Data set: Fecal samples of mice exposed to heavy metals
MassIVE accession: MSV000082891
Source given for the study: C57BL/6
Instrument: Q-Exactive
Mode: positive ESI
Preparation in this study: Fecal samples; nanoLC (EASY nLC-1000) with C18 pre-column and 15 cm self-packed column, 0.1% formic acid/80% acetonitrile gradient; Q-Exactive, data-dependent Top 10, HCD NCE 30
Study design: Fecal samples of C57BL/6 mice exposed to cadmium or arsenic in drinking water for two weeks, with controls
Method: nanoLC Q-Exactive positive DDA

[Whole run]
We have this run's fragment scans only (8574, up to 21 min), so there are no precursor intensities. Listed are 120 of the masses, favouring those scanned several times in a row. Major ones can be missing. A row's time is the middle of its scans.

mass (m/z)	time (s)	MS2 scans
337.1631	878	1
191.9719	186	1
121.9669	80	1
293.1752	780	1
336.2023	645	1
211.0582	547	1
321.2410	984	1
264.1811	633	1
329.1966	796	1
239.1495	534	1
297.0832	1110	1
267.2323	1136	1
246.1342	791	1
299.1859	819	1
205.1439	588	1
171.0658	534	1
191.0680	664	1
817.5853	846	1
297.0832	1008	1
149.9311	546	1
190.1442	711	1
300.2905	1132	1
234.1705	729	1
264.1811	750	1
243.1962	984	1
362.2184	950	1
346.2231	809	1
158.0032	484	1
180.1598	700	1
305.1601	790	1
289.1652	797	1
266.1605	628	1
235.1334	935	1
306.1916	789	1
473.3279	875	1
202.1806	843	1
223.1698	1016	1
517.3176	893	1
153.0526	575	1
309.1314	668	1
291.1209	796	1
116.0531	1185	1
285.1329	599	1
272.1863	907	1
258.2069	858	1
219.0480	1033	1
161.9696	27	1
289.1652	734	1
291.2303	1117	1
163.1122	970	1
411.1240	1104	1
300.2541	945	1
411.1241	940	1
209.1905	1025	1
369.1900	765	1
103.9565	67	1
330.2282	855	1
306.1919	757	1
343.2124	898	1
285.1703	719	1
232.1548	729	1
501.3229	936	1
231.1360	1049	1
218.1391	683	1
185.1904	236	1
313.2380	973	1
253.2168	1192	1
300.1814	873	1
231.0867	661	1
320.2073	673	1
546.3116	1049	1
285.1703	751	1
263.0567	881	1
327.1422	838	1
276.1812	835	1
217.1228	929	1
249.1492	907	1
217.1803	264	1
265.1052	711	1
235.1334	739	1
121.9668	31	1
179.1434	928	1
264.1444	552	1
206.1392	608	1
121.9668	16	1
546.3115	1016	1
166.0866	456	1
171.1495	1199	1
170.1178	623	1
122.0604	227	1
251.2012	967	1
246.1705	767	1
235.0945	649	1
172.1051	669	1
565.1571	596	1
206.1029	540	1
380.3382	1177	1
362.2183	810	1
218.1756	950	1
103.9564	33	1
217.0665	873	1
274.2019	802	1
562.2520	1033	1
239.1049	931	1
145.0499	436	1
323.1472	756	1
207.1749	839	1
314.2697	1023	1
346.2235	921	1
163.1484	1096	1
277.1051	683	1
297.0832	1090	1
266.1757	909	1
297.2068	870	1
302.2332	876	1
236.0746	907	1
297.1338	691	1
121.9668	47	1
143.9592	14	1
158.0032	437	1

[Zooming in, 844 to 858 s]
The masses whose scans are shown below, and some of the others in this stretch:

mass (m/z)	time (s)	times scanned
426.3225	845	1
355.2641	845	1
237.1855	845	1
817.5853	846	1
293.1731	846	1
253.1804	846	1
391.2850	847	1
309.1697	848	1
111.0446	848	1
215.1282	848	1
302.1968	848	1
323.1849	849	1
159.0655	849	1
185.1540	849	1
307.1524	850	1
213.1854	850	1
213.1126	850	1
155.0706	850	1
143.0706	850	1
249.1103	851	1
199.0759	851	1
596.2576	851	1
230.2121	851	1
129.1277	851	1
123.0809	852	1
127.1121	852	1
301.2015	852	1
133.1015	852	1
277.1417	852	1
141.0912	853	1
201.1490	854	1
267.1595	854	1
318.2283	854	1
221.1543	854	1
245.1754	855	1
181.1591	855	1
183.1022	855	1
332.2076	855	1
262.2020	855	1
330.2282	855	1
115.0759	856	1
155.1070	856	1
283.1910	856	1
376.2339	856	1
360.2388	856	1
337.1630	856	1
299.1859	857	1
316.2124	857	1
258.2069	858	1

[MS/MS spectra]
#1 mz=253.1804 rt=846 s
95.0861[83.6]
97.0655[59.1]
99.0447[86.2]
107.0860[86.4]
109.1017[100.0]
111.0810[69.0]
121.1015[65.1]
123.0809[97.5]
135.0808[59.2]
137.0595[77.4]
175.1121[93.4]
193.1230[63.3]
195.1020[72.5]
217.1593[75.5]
The ion is C15H25O3+. (p = 1.00).
Peak formulas, by exact mass: 95.0861 = C7H11+; 97.0655 = C6H9O+; 99.0447 = C5H7O2+; 107.0860 = C8H11+; 109.1017 = C8H13+; 111.0810 = C7H11O+; 121.1015 = C9H13+; 123.0809 = C8H11O+; 135.0808 = C9H11O+; 175.1121 = C12H15O+; 193.1230 = C12H17O2+; 195.1020 = C11H15O3+; 217.1593 = C15H21O+

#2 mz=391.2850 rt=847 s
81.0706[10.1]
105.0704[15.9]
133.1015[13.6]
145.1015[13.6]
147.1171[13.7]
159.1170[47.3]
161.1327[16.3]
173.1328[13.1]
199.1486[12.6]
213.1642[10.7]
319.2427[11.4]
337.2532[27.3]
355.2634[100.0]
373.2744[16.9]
Likely formula C24H38O4 ([M+H]+, ion C24H39O4+). (p = 0.81).
Peak formulas, by exact mass: 81.0706 = C6H9+; 105.0704 = C8H9+; 133.1015 = C10H13+; 145.1015 = C11H13+; 147.1171 = C11H15+; 159.1170 = C12H15+; 161.1327 = C12H17+; 173.1328 = C13H17+; 199.1486 = C15H19+; 213.1642 = C16H21+; 319.2427 = C24H31+; 337.2532 = C24H33O+; 373.2744 = C24H37O3+
Ranked candidates for C24H38O4 [M+H]+: CC(CCC(=O)O)C1CCC2C3CC(=O)C4CC(O)CCC4(C)C3CCC12C, p=0.09; 3beta,7beta-Dihydroxychol-5-en-24-oic Acid, CC(CCC(=O)O)C1CCC2C3C(O)C=C4CC(O)CCC4(C)C3CCC12C, p=0.05; other, p=0.86

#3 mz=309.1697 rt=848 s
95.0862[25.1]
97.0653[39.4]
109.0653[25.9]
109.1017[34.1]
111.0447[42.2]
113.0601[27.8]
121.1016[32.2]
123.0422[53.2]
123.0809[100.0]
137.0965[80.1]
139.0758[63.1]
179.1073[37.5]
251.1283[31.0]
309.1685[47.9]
Best ion formula, uncertain: C15H26NaO5+. This ion alone may not settle the call. (p = 0.77).
Peak formulas, by exact mass: 95.0862 = C7H11+; 97.0653 = C6H9O+; 109.0653 = C7H9O+; 109.1017 = C8H13+; 111.0447 = C6H7O2+; 113.0601 = C6H9O2+; 121.1016 = C9H13+; 123.0422 = C5H8NaO2+; 123.0809 = C8H11O+; 137.0965 = C9H13O+; 139.0758 = C8H11O2+; 179.1073 = C11H15O2+; 309.1685 = precursor

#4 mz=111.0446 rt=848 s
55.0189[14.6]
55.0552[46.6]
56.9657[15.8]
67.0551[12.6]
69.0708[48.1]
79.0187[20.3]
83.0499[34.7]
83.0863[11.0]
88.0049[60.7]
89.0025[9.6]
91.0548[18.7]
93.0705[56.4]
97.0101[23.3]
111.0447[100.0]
Likely formula C6H6O2 ([M+H]+, ion C6H7O2+).

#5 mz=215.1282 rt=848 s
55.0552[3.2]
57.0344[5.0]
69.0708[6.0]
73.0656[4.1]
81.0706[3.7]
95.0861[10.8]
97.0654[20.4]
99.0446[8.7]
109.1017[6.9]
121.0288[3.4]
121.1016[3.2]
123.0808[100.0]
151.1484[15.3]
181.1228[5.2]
Likely formula C11H18O4 ([M+H]+, ion C11H19O4+). (p = 0.89).
Peak formulas, by exact mass: 57.0344 = C3H5O+; 69.0708 = C5H9+; 73.0656 = C4H9O+; 95.0861 = C7H11+; 97.0654 = C6H9O+; 99.0446 = C5H7O2+; 109.1017 = C8H13+; 123.0808 = C8H11O+

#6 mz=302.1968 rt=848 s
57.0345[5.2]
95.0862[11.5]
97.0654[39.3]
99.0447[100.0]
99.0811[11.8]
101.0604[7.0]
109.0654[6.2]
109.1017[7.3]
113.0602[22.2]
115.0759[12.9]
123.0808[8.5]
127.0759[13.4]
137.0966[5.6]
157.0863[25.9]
Likely formula C15H24O5 ([M+NH4]+, ion C15H28NO5+). (p = 0.86).
Peak formulas, by exact mass: 57.0345 = C3H5O+; 95.0862 = C7H11+; 97.0654 = C6H9O+; 99.0447 = C5H7O2+; 99.0811 = C6H11O+; 101.0604 = C5H9O2+; 109.0654 = C7H9O+; 109.1017 = C8H13+; 113.0602 = C6H9O2+; 115.0759 = C6H11O2+; 123.0808 = C8H11O+; 127.0759 = C7H11O2+; 137.0966 = C9H13O+; 157.0863 = C8H13O3+

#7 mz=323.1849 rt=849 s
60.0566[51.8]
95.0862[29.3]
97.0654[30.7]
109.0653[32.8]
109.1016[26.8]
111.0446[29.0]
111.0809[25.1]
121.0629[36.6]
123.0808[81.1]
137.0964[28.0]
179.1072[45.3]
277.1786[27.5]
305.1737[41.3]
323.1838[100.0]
Tentative formulas, best first: C18H27O5+, score 0.63; C16H28NaO5+, score 0.11. The first would be C18H26O5 as [M+H]+. If C18H27O5+: fragment formulas: 179.1072 C11H15O2+, 137.0964 C9H13O+, 123.0808 C8H11O+, 111.0809 C7H11O+, 111.0446 C6H7O2+, 109.1016 C8H13+, 109.0653 C7H9O+, 97.0654 C6H9O+, 95.0862 C7H11+.

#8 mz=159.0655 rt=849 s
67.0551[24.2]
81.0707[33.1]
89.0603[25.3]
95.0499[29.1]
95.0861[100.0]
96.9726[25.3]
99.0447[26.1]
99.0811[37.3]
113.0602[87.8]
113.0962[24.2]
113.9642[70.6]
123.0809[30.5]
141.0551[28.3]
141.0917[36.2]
Likely formula C7H10O4 ([M+H]+, ion C7H11O4+). (p = 0.96).
Peak formulas, by exact mass: 67.0551 = C5H7+; 81.0707 = C6H9+; 89.0603 = C4H9O2+; 95.0499 = C6H7O+; 99.0447 = C5H7O2+; 113.0602 = C6H9O2+; 141.0551 = C7H9O3+

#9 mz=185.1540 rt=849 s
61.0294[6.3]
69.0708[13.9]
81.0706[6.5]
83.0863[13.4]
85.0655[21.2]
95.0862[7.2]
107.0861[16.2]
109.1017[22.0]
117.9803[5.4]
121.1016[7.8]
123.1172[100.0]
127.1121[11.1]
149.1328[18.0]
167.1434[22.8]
Likely formula C11H20O2 ([M+H]+, ion C11H21O2+). (p = 0.94).
Peak formulas, by exact mass: 61.0294 = C2H5O2+; 69.0708 = C5H9+; 81.0706 = C6H9+; 83.0863 = C6H11+; 85.0655 = C5H9O+; 95.0862 = C7H11+; 107.0861 = C8H11+; 109.1017 = C8H13+; 121.1016 = C9H13+; 123.1172 = C9H15+; 127.1121 = C8H15O+; 149.1328 = C11H17+; 167.1434 = C11H19O+

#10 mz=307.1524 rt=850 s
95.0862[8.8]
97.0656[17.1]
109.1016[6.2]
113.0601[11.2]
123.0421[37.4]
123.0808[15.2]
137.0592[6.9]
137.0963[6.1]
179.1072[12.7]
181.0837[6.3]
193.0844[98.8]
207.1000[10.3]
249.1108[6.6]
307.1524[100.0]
Likely formula C15H24O5 ([M+Na]+, ion C15H24NaO5+). (p = 0.77).
Peak formulas, by exact mass: 95.0862 = C7H11+; 97.0656 = C6H9O+; 109.1016 = C8H13+; 113.0601 = C6H9O2+; 123.0421 = C5H8NaO2+; 123.0808 = C8H11O+; 137.0963 = C9H13O+; 179.1072 = C11H15O2+; 181.0837 = C8H14NaO3+; 193.0844 = C9H14NaO3+; 207.1000 = C10H16NaO3+; 249.1108 = C12H18NaO4+; 307.1524 = precursor

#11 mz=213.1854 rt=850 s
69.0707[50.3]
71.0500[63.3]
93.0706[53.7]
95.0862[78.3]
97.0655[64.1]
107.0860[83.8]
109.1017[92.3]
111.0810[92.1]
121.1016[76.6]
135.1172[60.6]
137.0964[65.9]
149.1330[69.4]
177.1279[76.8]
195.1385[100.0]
Likely formula C13H24O2 ([M+H]+, ion C13H25O2+). (p = 0.94).
Peak formulas, by exact mass: 69.0707 = C5H9+; 71.0500 = C4H7O+; 93.0706 = C7H9+; 95.0862 = C7H11+; 97.0655 = C6H9O+; 107.0860 = C8H11+; 109.1017 = C8H13+; 111.0810 = C7H11O+; 135.1172 = C10H15+; 149.1330 = C11H17+

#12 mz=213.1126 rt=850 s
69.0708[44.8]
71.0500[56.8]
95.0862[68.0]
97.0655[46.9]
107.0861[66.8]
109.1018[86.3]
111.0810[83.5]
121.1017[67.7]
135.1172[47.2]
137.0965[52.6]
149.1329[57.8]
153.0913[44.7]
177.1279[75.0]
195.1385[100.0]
The ion is C11H17O4+. (p = 0.99).
Peak formulas, by exact mass: 69.0708 = C5H9+; 71.0500 = C4H7O+; 95.0862 = C7H11+; 97.0655 = C6H9O+; 107.0861 = C8H11+; 109.1018 = C8H13+; 111.0810 = C7H11O+; 121.1017 = C9H13+; 135.1172 = C10H15+; 137.0965 = C9H13O+; 153.0913 = C9H13O2+

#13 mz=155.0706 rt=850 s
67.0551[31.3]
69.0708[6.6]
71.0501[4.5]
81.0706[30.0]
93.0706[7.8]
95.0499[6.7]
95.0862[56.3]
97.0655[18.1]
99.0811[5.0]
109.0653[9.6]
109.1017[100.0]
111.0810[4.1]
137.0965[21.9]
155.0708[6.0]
Likely formula C8H10O3 ([M+H]+, ion C8H11O3+). (p = 0.75).
Peak formulas, by exact mass: 67.0551 = C5H7+; 69.0708 = C5H9+; 71.0501 = C4H7O+; 81.0706 = C6H9+; 93.0706 = C7H9+; 95.0499 = C6H7O+; 97.0655 = C6H9O+; 99.0811 = C6H11O+; 109.0653 = C7H9O+; 111.0810 = C7H11O+; 155.0708 = precursor

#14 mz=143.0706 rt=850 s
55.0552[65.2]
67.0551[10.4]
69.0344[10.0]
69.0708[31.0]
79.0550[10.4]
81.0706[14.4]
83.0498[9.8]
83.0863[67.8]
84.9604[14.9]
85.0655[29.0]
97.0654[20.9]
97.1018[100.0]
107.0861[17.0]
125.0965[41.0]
Likely formula C7H10O3 ([M+H]+, ion C7H11O3+). (p = 0.75).
Peak formulas, by exact mass: 55.0552 = C4H7+; 67.0551 = C5H7+; 69.0344 = C4H5O+; 69.0708 = C5H9+; 79.0550 = C6H7+; 81.0706 = C6H9+; 83.0498 = C5H7O+; 85.0655 = C5H9O+; 97.0654 = C6H9O+

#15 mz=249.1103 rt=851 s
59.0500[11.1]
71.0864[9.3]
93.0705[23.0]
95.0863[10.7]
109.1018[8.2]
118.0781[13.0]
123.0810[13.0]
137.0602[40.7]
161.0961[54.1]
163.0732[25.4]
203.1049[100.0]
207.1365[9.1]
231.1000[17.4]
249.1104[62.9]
The ion is C12H18NaO4+. This ion alone may not settle the call. (p = 0.98).
Peak formulas, by exact mass: 59.0500 = C3H7O+; 71.0864 = C5H11+; 93.0705 = C7H9+; 95.0863 = C7H11+; 109.1018 = C8H13+; 118.0781 = C9H10+•; 123.0810 = C8H11O+; 137.0602 = C8H9O2+; 161.0961 = C11H13O+; 163.0732 = C8H12NaO2+; 203.1049 = C11H16NaO2+; 231.1000 = C12H16NaO3+; 249.1104 = precursor

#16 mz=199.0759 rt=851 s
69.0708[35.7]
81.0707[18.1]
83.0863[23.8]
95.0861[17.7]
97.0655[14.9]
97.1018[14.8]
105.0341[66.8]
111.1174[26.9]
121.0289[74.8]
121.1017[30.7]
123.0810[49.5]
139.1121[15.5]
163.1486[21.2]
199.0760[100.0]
Likely formula C13H10O2 ([M+H]+, ion C13H11O2+).

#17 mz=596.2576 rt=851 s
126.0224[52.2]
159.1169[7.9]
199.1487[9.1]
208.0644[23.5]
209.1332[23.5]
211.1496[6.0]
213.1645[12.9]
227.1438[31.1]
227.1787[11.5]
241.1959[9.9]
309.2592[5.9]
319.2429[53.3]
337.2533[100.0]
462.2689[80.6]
[M+H]+ of C26H45NO10S2; a weak lead is 3-Sulfocholyltaurine, CC(CCC(=O)NCCS(=O)(=O)O)C1CCC2C3C(O)CC4CC(OS(=O)(=O)O)CCC4(C)C3CC(O)C12C or something close to it. (p = 0.52). Class: Steroids and steroid derivatives.
Peak formulas, by exact mass: 126.0224 = C2H8NO3S+; 159.1169 = C12H15+; 199.1487 = C15H19+; 208.0644 = C7H14NO4S+; 209.1332 = C16H17+; 211.1496 = C16H19+; 213.1645 = C16H21+; 227.1438 = C16H19O+; 241.1959 = C18H25+; 309.2592 = C23H33+; 319.2429 = C24H31+; 337.2533 = C24H33O+
Ranked candidates for C26H45NO10S2 [M+H]+: 3-Sulfocholyltaurine, CC(CCC(=O)NCCS(=O)(=O)O)C1CCC2C3C(O)CC4CC(OS(=O)(=O)O)CCC4(C)C3CC(O)C12C, p=0.40; CC(CCC(=O)NCCS(=O)(=O)O)C1CCC2C3C(OS(=O)(=O)O)CC4CC(O)CCC4(C)C3CC(O)C12C, p=0.13; CC(CCC(=O)NCCS(=O)(=O)O)C1CCC2C3C(OS(=O)(=O)O)C(O)C4CC(O)CCC4(C)C3CCC12C, p=0.06; other, p=0.41

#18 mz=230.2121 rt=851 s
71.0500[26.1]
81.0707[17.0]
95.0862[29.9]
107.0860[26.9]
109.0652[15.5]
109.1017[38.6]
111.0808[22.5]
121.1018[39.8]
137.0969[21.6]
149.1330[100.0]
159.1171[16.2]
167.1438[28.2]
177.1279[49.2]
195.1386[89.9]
Likely formula C13H24O2 ([M+NH4]+, ion C13H28NO2+). (p = 0.89).
Peak formulas, by exact mass: 71.0500 = C4H7O+; 81.0707 = C6H9+; 95.0862 = C7H11+; 107.0860 = C8H11+; 109.0652 = C7H9O+; 109.1017 = C8H13+; 111.0808 = C7H11O+; 121.1018 = C9H13+; 149.1330 = C11H17+; 167.1438 = C11H19O+

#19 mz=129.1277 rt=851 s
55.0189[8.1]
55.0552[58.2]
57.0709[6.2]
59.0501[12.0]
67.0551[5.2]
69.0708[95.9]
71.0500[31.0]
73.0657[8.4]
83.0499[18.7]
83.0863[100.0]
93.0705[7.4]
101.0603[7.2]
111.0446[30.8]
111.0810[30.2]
Likely formula C8H16O ([M+H]+, ion C8H17O+). (p = 0.96).
Peak formulas, by exact mass: 55.0552 = C4H7+; 57.0709 = C4H9+; 59.0501 = C3H7O+; 67.0551 = C5H7+; 69.0708 = C5H9+; 71.0500 = C4H7O+; 73.0657 = C4H9O+; 83.0863 = C6H11+
Ranked candidates for C8H16O [M+H]+: 1-Octen-3-ol, C=CC(O)CCCCC, p=0.11; 3,4-dimethylhexanal, CCC(C)C(C)CC=O, p=0.03; other, p=0.86

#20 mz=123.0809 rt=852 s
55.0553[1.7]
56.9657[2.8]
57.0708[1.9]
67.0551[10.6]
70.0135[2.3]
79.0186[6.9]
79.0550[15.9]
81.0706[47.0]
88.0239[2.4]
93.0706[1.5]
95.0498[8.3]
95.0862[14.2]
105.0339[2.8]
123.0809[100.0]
The ion is C8H11O+. (p = 1.00).
Peak formulas, by exact mass: 57.0708 = C4H9+; 67.0551 = C5H7+; 79.0186 = C5H3O+; 79.0550 = C6H7+; 81.0706 = C6H9+; 95.0498 = C6H7O+; 95.0862 = C7H11+; 123.0809 = precursor

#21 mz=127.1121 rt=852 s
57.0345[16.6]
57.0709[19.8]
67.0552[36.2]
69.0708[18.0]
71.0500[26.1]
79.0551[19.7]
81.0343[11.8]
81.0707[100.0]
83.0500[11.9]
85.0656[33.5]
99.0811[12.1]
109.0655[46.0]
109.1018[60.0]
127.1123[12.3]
The ion is C8H15O+. (p = 1.00).
Peak formulas, by exact mass: 57.0345 = C3H5O+; 57.0709 = C4H9+; 67.0552 = C5H7+; 69.0708 = C5H9+; 71.0500 = C4H7O+; 79.0551 = C6H7+; 81.0707 = C6H9+; 83.0500 = C5H7O+; 85.0656 = C5H9O+; 99.0811 = C6H11O+; 109.1018 = C8H13+; 127.1123 = precursor

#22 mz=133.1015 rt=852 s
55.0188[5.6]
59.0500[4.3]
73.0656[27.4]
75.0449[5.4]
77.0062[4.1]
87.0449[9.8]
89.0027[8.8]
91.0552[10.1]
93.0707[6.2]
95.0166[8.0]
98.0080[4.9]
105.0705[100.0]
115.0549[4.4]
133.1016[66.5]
The ion is C10H13+. (p = 1.00).
Peak formulas, by exact mass: 91.0552 = C7H7+; 93.0707 = C7H9+; 105.0705 = C8H9+; 133.1016 = precursor

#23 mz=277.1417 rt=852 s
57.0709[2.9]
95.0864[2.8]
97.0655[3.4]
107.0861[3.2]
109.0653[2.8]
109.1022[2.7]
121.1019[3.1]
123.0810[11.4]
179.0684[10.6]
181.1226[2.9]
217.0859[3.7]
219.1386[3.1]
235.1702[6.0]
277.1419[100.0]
Best ion formula, uncertain: C14H22NaO4+. (p = 0.84).
Peak formulas, by exact mass: 57.0709 = C4H9+; 95.0864 = C7H11+; 97.0655 = C6H9O+; 107.0861 = C8H11+; 109.0653 = C7H9O+; 109.1022 = C8H13+; 121.1019 = C9H13+; 123.0810 = C8H11O+; 179.0684 = C8H12NaO3+; 181.1226 = C11H17O2+; 217.0859 = C11H14NaO3+; 219.1386 = C14H19O2+; 277.1419 = precursor
Ranked candidates for C14H22O4 [M+Na]+: aspergillide A, CC1CCCC=CC2CCC(O)C(CC(=O)O1)O2, p=0.10; other, p=0.90

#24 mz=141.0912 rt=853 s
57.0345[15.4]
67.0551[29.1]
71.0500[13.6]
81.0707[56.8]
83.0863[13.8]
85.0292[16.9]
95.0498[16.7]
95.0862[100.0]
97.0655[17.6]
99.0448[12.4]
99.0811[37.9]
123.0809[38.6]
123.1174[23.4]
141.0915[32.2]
The ion is C8H13O2+. (p = 1.00).
Peak formulas, by exact mass: 57.0345 = C3H5O+; 67.0551 = C5H7+; 71.0500 = C4H7O+; 81.0707 = C6H9+; 83.0863 = C6H11+; 85.0292 = C4H5O2+; 95.0498 = C6H7O+; 95.0862 = C7H11+; 97.0655 = C6H9O+; 99.0448 = C5H7O2+; 99.0811 = C6H11O+; 123.0809 = C8H11O+; 141.0915 = precursor

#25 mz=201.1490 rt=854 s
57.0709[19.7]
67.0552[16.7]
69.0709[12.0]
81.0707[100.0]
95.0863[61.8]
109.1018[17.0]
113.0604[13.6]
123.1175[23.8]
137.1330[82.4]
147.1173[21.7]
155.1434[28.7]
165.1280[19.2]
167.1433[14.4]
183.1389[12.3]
Likely formula C11H20O3 ([M+H]+, ion C11H21O3+). (p = 0.97).
Peak formulas, by exact mass: 57.0709 = C4H9+; 67.0552 = C5H7+; 69.0709 = C5H9+; 81.0707 = C6H9+; 95.0863 = C7H11+; 109.1018 = C8H13+; 113.0604 = C6H9O2+; 123.1175 = C9H15+; 137.1330 = C10H17+; 147.1173 = C11H15+; 155.1434 = C10H19O+; 165.1280 = C11H17O+; 183.1389 = C11H19O2+

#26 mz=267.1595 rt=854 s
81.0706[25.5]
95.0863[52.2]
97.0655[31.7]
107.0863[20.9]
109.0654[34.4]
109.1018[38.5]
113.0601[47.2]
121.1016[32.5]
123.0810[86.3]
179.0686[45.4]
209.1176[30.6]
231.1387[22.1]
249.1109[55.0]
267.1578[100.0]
Losses from the precursor: 2 H2O to 231.1387, C6H10O4 to 121.1016. Fragments with one fitting formula: 121.1016 C9H13+, 109.1018 C8H13+, 109.0654 C7H9O+, 107.0863 C8H11+, 97.0655 C6H9O+, 95.0863 C7H11+, 81.0706 C6H9+.

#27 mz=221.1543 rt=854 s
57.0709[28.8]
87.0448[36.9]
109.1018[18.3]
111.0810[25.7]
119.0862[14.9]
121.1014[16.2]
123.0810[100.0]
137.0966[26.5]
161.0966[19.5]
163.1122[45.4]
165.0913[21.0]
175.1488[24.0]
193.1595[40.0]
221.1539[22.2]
The ion is C14H21O2+. (p = 1.00).
Peak formulas, by exact mass: 57.0709 = C4H9+; 87.0448 = C4H7O2+; 109.1018 = C8H13+; 111.0810 = C7H11O+; 119.0862 = C9H11+; 121.1014 = C9H13+; 123.0810 = C8H11O+; 137.0966 = C9H13O+; 161.0966 = C11H13O+; 163.1122 = C11H15O+; 165.0913 = C10H13O2+; 175.1488 = C13H19+; 193.1595 = C13H21O+; 221.1539 = precursor

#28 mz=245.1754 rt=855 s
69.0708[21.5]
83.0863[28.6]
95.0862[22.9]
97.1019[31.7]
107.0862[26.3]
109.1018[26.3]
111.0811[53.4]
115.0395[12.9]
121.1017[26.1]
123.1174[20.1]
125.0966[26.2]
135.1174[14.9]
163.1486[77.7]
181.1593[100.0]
Level 3: C13H24O4 | [M+H]+ | Brassylic acid or isomer | C(=O)(O)CCCCCCCCCCCC(=O)O Chain, branch and double-bond positions are not determined.
Peak formulas, by exact mass: 69.0708 = C5H9+; 83.0863 = C6H11+; 95.0862 = C7H11+; 97.1019 = C7H13+; 107.0862 = C8H11+; 109.1018 = C8H13+; 111.0811 = C7H11O+; 121.1017 = C9H13+; 123.1174 = C9H15+; 125.0966 = C8H13O+; 135.1174 = C10H15+; 163.1486 = C12H19+; 181.1593 = C12H21O+

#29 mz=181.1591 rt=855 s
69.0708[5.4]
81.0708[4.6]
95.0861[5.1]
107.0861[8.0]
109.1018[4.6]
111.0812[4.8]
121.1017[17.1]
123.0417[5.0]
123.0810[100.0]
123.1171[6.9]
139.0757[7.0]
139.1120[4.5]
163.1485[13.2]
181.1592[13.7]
The ion is C12H21O+. (p = 1.00).
Peak formulas, by exact mass: 69.0708 = C5H9+; 81.0708 = C6H9+; 95.0861 = C7H11+; 107.0861 = C8H11+; 109.1018 = C8H13+; 111.0812 = C7H11O+; 121.1017 = C9H13+; 123.0810 = C8H11O+; 123.1171 = C9H15+; 139.1120 = C9H15O+; 163.1485 = C12H19+; 181.1592 = precursor

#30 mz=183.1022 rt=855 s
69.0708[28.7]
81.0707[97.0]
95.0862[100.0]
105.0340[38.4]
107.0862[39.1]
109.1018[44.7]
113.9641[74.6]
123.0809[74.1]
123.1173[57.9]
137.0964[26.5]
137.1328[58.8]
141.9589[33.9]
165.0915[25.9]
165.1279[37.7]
Likely formula C10H14O3 ([M+H]+, ion C10H15O3+). (p = 0.96).
Peak formulas, by exact mass: 69.0708 = C5H9+; 81.0707 = C6H9+; 95.0862 = C7H11+; 105.0340 = C7H5O+; 107.0862 = C8H11+; 109.1018 = C8H13+; 123.0809 = C8H11O+; 137.0964 = C9H13O+; 165.0915 = C10H13O2+

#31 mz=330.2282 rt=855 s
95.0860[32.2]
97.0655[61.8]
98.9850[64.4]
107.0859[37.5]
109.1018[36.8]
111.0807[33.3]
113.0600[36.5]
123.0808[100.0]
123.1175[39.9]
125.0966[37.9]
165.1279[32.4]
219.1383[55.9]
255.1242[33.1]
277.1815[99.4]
Best ion formula, uncertain: C17H32NO5+. (p = 0.86).
Peak formulas, by exact mass: 95.0860 = C7H11+; 97.0655 = C6H9O+; 107.0859 = C8H11+; 109.1018 = C8H13+; 111.0807 = C7H11O+; 113.0600 = C6H9O2+; 123.0808 = C8H11O+; 123.1175 = C9H15+; 125.0966 = C8H13O+; 165.1279 = C11H17O+; 219.1383 = C14H19O2+; 277.1815 = C17H25O3+

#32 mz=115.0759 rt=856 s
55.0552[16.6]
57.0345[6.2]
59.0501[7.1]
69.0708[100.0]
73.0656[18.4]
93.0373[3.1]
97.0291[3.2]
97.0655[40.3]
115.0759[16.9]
The ion is C6H11O2+. (p = 1.00). Class: Lactones.
Peak formulas, by exact mass: 55.0552 = C4H7+; 57.0345 = C3H5O+; 59.0501 = C3H7O+; 69.0708 = C5H9+; 73.0656 = C4H9O+; 97.0655 = C6H9O+; 115.0759 = precursor

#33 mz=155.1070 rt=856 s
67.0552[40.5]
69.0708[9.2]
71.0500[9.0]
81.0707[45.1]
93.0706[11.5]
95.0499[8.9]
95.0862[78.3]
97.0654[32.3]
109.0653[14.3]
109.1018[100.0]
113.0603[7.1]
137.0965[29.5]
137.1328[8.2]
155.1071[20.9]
The ion is C9H15O2+. (p = 1.00).
Peak formulas, by exact mass: 67.0552 = C5H7+; 69.0708 = C5H9+; 71.0500 = C4H7O+; 81.0707 = C6H9+; 93.0706 = C7H9+; 95.0499 = C6H7O+; 95.0862 = C7H11+; 97.0654 = C6H9O+; 109.0653 = C7H9O+; 109.1018 = C8H13+; 113.0603 = C6H9O2+; 137.0965 = C9H13O+; 155.1071 = precursor

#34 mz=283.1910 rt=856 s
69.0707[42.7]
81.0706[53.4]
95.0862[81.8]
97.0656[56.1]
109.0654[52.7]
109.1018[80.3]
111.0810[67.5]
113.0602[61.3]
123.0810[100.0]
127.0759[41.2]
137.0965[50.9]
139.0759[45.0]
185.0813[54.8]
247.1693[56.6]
Likely formula C16H26O4 ([M+H]+, ion C16H27O4+). (p = 0.72).
Peak formulas, by exact mass: 69.0707 = C5H9+; 81.0706 = C6H9+; 95.0862 = C7H11+; 97.0656 = C6H9O+; 109.0654 = C7H9O+; 109.1018 = C8H13+; 111.0810 = C7H11O+; 113.0602 = C6H9O2+; 123.0810 = C8H11O+; 127.0759 = C7H11O2+; 137.0965 = C9H13O+; 139.0759 = C8H11O2+; 185.0813 = C9H13O4+

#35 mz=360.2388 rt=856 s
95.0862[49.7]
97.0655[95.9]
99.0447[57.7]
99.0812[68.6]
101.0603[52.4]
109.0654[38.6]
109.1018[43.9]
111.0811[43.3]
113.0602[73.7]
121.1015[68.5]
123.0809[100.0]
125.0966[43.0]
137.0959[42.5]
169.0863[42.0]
Likely formula C18H30O6 ([M+NH4]+, ion C18H34NO6+). (p = 0.87).
Peak formulas, by exact mass: 95.0862 = C7H11+; 97.0655 = C6H9O+; 99.0447 = C5H7O2+; 99.0812 = C6H11O+; 101.0603 = C5H9O2+; 109.0654 = C7H9O+; 109.1018 = C8H13+; 111.0811 = C7H11O+; 113.0602 = C6H9O2+; 121.1015 = C9H13+; 123.0809 = C8H11O+; 125.0966 = C8H13O+; 137.0959 = C9H13O+; 169.0863 = C9H13O3+

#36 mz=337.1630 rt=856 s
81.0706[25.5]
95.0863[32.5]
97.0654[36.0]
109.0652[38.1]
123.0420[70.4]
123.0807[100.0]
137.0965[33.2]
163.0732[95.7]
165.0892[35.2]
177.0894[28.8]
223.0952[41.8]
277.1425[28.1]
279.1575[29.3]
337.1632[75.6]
Likely formula C16H26O6 ([M+Na]+, ion C16H26NaO6+). (p = 0.80).
Peak formulas, by exact mass: 81.0706 = C6H9+; 95.0863 = C7H11+; 97.0654 = C6H9O+; 109.0652 = C7H9O+; 123.0420 = C5H8NaO2+; 123.0807 = C8H11O+; 137.0965 = C9H13O+; 163.0732 = C8H12NaO2+; 165.0892 = C8H14NaO2+; 177.0894 = C9H14NaO2+; 223.0952 = C10H16NaO4+; 277.1425 = C14H22NaO4+; 279.1575 = C14H24NaO4+; 337.1632 = precursor

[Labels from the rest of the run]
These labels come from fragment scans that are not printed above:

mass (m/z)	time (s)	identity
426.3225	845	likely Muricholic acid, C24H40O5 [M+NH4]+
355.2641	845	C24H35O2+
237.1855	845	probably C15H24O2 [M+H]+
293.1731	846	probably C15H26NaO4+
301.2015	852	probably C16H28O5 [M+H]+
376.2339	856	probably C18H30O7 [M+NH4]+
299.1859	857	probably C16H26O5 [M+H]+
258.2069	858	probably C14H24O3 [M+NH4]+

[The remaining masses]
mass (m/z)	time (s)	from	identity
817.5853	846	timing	probably [2M+H]+ of the molecule that gives 426.3225 (likely Muricholic acid)
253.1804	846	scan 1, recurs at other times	C15H25O3+ (perhaps background, or a peak's tail)
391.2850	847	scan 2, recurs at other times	probably C24H38O4 [M+H]+ (perhaps background, or a peak's tail)
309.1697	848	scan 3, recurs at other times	tentatively C15H26NaO5+ (perhaps background, or a peak's tail)
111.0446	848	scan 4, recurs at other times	probably C6H6O2 [M+H]+ (perhaps background, or a peak's tail)
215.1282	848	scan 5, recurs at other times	probably C11H18O4 [M+H]+ (perhaps background, or a peak's tail)
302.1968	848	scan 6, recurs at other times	probably C15H24O5 [M+NH4]+ (perhaps background, or a peak's tail)
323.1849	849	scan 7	not assigned
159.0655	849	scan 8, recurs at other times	probably C7H10O4 [M+H]+ (perhaps background, or a peak's tail)
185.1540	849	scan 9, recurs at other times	probably C11H20O2 [M+H]+ (perhaps background, or a peak's tail)
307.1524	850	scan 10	probably C15H24O5 [M+Na]+
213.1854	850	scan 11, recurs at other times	probably C13H24O2 [M+H]+ (perhaps background, or a peak's tail)
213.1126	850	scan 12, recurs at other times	C11H17O4+ (perhaps background, or a peak's tail)
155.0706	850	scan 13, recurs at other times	probably C8H10O3 [M+H]+ (perhaps background, or a peak's tail)
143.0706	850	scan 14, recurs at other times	probably C7H10O3 [M+H]+ (perhaps background, or a peak's tail)
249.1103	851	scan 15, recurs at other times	probably C12H18NaO4+ (perhaps background, or a peak's tail)
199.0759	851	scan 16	probably C13H10O2 [M+H]+
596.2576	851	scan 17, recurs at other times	tentatively 3-Sulfocholyltaurine or an isomer, C26H45NO10S2 [M+H]+ (perhaps background, or a peak's tail)
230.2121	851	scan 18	probably C13H24O2 [M+NH4]+
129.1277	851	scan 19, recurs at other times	probably C8H16O [M+H]+ (perhaps background, or a peak's tail)
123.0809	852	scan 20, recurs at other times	C8H11O+ (perhaps background, or a peak's tail)
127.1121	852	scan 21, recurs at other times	C8H15O+ (perhaps background, or a peak's tail)
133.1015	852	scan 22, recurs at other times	C10H13+ (perhaps background, or a peak's tail)
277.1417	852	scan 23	tentatively C14H22NaO4+
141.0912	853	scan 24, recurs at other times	C8H13O2+ (perhaps background, or a peak's tail)
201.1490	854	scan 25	probably C11H20O3 [M+H]+
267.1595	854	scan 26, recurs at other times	not assigned (perhaps background, or a peak's tail)
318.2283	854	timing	probably [M+NH4]+ of the molecule that gives 301.2015 (C16H28O5)
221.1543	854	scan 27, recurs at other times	C14H21O2+ (perhaps background, or a peak's tail)
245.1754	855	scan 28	tentatively Brassylic acid or an isomer, C13H24O4 [M+H]+, usually a lab contaminant
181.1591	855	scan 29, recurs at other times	C12H21O+ (perhaps background, or a peak's tail)
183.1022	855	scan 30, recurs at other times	probably C10H14O3 [M+H]+ (perhaps background, or a peak's tail)
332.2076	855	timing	probably [M+NH4]+ of the molecule that gives 337.1630 (C16H26O6)
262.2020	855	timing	probably [M+NH4]+ of the molecule that gives 245.1754 (tentatively Brassylic acid or an isomer), usually a lab contaminant
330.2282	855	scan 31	tentatively C17H32NO5+
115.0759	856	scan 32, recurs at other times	C6H11O2+ (perhaps background, or a peak's tail)
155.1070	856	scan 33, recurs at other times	C9H15O2+ (perhaps background, or a peak's tail)
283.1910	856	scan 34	probably C16H26O4 [M+H]+
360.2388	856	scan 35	probably C18H30O6 [M+NH4]+
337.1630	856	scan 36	probably C16H26O6 [M+Na]+
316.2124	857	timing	probably [M+NH4]+ of the molecule that gives 299.1859 (C16H26O5)

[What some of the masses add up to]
- At 845 s, 2 masses probably come from one molecule, likely Muricholic acid (C24H40O5): 426.3225 [M+NH4]+ and 817.5853 [2M+H]+.
- At 852 s, 2 masses probably come from one molecule, C16H28O5: 301.2015 [M+H]+ and 318.2283 [M+NH4]+.
- At 855 s, 2 masses probably come from one molecule, tentatively Brassylic acid or an isomer (C13H24O4), usually a lab contaminant: 245.1754 [M+H]+ and 262.2020 [M+NH4]+.
- At 856 s, 2 masses probably come from one molecule, C16H26O6: 337.1630 [M+Na]+ and 332.2076 [M+NH4]+.
- At 857 s, 2 masses probably come from one molecule, C16H26O5: 299.1859 [M+H]+ and 316.2124 [M+NH4]+.